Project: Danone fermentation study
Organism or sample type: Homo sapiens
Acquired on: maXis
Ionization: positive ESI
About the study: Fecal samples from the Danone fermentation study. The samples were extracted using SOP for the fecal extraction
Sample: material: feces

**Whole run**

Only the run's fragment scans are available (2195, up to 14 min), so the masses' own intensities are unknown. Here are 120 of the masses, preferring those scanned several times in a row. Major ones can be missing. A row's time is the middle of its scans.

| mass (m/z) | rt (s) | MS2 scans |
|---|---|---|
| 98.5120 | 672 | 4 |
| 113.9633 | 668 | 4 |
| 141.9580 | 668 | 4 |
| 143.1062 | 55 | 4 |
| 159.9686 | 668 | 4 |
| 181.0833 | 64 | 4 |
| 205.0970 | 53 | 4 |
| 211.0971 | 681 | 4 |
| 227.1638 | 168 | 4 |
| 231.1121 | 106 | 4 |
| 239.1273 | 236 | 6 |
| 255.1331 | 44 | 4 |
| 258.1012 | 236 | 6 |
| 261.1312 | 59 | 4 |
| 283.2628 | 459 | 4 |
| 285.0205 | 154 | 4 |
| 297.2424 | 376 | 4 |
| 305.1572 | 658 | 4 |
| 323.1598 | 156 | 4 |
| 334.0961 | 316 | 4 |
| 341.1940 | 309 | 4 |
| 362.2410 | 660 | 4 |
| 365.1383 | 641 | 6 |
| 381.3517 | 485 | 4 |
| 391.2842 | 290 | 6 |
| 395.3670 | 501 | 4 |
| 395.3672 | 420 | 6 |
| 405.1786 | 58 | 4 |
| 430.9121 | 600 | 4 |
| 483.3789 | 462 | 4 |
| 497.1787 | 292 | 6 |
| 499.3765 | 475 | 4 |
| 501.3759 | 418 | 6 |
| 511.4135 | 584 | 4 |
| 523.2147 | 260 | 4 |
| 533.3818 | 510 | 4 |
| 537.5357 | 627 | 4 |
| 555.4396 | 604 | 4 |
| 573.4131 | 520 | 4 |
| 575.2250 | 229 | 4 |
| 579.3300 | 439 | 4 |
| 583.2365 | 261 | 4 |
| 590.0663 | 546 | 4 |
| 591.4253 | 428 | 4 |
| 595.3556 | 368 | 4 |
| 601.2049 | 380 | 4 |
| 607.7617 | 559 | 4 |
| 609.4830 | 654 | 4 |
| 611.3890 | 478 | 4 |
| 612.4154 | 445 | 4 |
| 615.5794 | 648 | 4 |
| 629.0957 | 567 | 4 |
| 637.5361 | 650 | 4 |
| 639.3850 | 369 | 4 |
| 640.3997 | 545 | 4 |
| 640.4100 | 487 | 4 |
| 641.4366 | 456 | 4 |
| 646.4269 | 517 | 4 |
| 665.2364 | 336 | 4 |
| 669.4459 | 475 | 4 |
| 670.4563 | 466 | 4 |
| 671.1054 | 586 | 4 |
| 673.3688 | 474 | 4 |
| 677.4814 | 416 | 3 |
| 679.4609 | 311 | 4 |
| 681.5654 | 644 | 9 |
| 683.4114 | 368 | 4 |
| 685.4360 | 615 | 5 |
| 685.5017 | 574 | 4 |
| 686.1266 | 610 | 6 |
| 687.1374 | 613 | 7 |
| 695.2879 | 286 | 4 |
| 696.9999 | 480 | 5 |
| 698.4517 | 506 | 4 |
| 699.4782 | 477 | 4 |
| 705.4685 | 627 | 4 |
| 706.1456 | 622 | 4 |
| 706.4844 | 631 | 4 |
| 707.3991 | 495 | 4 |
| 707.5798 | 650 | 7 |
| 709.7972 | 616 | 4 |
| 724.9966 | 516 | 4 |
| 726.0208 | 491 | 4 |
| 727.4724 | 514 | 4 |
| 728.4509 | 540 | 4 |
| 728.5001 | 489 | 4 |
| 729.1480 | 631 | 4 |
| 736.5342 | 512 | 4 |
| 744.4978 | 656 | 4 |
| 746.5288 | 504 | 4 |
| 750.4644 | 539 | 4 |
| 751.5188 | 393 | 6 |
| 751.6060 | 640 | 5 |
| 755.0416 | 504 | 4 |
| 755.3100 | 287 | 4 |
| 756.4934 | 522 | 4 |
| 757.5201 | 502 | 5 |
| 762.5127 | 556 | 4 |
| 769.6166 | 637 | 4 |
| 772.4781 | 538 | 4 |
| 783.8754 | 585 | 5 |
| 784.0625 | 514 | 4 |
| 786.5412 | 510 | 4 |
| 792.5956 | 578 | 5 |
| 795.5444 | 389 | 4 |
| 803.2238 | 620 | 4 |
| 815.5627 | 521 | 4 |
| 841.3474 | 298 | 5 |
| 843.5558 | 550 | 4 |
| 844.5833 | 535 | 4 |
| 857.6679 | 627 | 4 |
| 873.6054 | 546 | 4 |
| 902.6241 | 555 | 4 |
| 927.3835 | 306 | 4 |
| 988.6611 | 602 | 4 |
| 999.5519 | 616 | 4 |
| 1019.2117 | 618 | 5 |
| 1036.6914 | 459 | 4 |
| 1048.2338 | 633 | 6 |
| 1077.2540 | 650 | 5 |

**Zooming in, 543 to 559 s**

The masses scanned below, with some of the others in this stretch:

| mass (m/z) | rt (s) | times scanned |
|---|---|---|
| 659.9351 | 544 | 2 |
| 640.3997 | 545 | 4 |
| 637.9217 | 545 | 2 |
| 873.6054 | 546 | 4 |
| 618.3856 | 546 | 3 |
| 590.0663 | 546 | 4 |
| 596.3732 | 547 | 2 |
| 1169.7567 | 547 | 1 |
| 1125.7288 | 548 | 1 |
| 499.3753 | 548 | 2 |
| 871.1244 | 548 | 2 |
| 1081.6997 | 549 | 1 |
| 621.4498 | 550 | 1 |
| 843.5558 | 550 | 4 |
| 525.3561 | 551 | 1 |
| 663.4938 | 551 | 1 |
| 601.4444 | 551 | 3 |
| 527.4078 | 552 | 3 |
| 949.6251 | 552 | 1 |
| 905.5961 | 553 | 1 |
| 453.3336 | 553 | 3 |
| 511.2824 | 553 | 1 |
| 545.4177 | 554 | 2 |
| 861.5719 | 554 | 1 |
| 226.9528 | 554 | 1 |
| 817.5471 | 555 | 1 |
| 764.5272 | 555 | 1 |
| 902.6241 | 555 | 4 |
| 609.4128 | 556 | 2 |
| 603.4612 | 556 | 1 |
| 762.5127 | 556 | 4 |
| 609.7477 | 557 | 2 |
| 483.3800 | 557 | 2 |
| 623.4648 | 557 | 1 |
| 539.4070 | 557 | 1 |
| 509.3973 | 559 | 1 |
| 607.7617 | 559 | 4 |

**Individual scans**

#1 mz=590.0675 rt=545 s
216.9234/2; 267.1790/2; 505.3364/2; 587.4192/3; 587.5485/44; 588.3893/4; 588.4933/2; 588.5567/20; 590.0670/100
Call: Likely inorganic or metal-containing ion. A better scan would help confirm this.

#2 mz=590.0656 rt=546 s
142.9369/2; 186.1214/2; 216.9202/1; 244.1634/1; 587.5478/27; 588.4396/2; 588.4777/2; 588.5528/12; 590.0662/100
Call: Likely inorganic or metal-containing ion. A better scan would help confirm this.

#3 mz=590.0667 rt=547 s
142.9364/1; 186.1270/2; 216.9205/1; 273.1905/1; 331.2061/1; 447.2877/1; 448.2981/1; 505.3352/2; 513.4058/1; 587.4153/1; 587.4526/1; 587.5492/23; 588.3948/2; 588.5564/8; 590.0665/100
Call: Likely inorganic or metal-containing ion. A better scan would help confirm this.

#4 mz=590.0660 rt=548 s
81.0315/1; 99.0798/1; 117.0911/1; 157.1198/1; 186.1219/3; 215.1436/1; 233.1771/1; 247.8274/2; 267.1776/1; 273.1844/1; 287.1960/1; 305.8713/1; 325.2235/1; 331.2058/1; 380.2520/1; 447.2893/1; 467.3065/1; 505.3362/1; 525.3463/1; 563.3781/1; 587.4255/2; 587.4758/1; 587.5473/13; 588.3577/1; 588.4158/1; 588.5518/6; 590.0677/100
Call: Likely inorganic or metal-containing ion.

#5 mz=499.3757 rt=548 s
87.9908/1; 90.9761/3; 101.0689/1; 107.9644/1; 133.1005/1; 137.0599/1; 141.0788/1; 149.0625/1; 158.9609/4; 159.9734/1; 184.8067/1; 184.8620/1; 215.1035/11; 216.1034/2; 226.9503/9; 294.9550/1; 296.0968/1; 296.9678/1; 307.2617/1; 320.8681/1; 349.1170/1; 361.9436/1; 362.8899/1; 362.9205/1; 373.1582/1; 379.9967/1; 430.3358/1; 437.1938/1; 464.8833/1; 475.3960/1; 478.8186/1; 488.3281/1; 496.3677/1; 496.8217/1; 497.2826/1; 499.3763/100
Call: Ion formula probably C30H52NaO4+. A better scan would help confirm this.

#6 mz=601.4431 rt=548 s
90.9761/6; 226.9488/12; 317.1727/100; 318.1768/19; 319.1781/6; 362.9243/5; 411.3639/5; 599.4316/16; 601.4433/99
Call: Ion formula probably C37H61O6+. A better scan would help confirm this.
Fragment ions:
- 317.1727 C19H25O4+
- 411.3639 C29H47O+
- 601.4433 precursor

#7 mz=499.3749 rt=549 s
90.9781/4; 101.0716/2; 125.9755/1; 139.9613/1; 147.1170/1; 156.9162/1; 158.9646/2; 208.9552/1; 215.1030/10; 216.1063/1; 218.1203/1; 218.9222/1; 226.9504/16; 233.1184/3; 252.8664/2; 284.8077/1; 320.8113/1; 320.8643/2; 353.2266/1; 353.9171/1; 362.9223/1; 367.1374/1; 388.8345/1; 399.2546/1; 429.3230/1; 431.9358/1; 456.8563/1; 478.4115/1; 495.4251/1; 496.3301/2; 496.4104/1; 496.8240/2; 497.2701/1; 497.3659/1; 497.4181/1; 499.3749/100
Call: Ion formula probably C30H52NaO4+. A better scan would help confirm this.

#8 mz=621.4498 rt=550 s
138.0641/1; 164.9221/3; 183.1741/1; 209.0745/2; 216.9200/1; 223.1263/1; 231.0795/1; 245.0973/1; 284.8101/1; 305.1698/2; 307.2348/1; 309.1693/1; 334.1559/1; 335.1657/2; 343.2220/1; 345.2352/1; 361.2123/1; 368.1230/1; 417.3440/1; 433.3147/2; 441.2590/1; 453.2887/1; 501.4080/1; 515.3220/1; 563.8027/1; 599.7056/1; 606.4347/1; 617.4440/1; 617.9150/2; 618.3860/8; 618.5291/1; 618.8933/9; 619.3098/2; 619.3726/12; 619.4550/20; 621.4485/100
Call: Ion formula probably C38H62NaO5+. This ion alone may not settle the call.

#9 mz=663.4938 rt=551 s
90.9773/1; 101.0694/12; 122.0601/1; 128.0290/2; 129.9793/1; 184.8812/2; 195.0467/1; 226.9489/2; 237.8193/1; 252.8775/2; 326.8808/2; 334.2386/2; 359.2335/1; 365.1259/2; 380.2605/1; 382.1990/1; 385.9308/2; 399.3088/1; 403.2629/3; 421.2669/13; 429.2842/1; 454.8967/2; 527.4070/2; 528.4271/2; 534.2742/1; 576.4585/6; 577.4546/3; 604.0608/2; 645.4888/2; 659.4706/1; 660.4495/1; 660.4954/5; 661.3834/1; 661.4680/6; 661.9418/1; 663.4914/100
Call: Ion formula probably C36H68N2NaO7+. A better scan would help confirm this.

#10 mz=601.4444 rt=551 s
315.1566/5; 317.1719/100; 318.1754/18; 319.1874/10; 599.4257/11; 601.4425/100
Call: Ion formula probably C37H61O6+. A better scan would help confirm this.

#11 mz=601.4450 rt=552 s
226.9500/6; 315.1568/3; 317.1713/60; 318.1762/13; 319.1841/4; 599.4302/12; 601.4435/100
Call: Ion formula probably C37H61O6+. A better scan would help confirm this.

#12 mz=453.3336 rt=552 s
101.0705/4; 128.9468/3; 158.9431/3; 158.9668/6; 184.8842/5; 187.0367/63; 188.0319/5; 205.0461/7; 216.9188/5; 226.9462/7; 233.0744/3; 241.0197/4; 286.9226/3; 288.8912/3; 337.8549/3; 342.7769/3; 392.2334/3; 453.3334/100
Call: Ion formula probably C30H45O3+. A better scan would help confirm this.

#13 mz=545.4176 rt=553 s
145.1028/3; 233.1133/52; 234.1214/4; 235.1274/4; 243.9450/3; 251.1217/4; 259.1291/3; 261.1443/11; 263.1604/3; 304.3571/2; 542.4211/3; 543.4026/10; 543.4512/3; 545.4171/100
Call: Ion formula probably C34H57O5+. A better scan would help confirm this.

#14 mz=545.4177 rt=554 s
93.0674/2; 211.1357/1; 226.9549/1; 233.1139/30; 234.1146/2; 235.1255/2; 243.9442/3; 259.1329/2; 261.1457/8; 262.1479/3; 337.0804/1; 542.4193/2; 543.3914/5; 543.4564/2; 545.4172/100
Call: Ion formula probably C34H57O5+. A better scan would help confirm this.

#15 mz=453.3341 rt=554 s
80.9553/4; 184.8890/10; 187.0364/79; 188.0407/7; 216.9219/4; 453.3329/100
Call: Ion formula probably C30H45O3+. A better scan would help confirm this.

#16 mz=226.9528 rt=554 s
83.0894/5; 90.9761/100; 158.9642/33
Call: Likely salt cluster ion.

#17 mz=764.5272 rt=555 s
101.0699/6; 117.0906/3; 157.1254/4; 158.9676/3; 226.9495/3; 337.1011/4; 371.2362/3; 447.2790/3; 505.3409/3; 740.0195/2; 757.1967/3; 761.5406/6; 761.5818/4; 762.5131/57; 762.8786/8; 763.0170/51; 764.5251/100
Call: Ion formula probably C43H75NO8P+. A better scan would help confirm this.

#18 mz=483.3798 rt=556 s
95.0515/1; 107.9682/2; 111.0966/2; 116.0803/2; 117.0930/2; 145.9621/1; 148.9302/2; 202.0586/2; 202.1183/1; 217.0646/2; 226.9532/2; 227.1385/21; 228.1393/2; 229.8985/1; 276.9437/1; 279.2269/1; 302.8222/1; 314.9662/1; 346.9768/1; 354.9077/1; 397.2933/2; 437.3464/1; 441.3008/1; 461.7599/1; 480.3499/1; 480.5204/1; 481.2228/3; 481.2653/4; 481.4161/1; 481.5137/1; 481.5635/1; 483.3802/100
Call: Ion formula probably C32H51O3+. A better scan would help confirm this.

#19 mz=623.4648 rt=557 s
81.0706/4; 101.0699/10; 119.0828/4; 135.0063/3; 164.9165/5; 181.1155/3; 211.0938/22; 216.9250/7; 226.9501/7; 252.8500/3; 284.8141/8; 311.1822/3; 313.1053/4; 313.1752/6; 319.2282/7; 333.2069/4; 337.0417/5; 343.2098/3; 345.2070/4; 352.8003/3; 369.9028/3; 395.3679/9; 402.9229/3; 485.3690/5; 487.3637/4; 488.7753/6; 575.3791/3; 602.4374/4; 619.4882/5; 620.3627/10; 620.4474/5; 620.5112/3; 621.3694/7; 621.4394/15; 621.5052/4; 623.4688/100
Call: By mass alone: 101.0699 C4H9N2O+, 81.0706 C6H9+.

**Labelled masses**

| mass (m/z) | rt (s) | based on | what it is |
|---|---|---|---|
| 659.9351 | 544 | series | likely a PEG-type polymer or detergent, in a series 44.026 Da apart in neutral mass |
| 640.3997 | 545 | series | likely a PEG-type polymer or detergent, in a series 44.026 Da apart in neutral mass |
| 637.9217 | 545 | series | likely a PEG-type polymer or detergent, in a series 44.026 Da apart in neutral mass |
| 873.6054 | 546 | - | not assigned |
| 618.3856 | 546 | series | likely a PEG-type polymer or detergent, in a series 44.026 Da apart in neutral mass |
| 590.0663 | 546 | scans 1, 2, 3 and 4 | probably an inorganic or metal-containing ion |
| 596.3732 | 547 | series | likely a PEG-type polymer or detergent, in a series 44.026 Da apart in neutral mass |
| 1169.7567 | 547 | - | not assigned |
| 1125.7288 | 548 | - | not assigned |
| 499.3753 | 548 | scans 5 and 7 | tentatively C30H52NaO4+ |
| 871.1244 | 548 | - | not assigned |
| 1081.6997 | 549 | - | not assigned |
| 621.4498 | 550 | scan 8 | tentatively C38H62NaO5+ |
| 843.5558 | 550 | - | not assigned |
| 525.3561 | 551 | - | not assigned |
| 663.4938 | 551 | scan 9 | tentatively C36H68N2NaO7+ |
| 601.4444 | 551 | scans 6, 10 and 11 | tentatively C37H61O6+ |
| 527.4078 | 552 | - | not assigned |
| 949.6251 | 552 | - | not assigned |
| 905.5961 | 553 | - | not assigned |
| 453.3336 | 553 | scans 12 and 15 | tentatively C30H45O3+ |
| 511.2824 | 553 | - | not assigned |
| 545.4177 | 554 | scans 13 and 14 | tentatively C34H57O5+ |
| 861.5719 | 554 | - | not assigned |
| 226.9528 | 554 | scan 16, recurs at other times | probably a salt cluster ion (perhaps background, or a peak's tail) |
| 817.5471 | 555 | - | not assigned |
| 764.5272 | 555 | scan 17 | tentatively C43H75NO8P+ |
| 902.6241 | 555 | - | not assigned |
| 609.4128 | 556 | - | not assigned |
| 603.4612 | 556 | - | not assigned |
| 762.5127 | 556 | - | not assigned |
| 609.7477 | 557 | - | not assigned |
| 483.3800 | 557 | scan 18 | tentatively C32H51O3+ |
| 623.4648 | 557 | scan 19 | not assigned |
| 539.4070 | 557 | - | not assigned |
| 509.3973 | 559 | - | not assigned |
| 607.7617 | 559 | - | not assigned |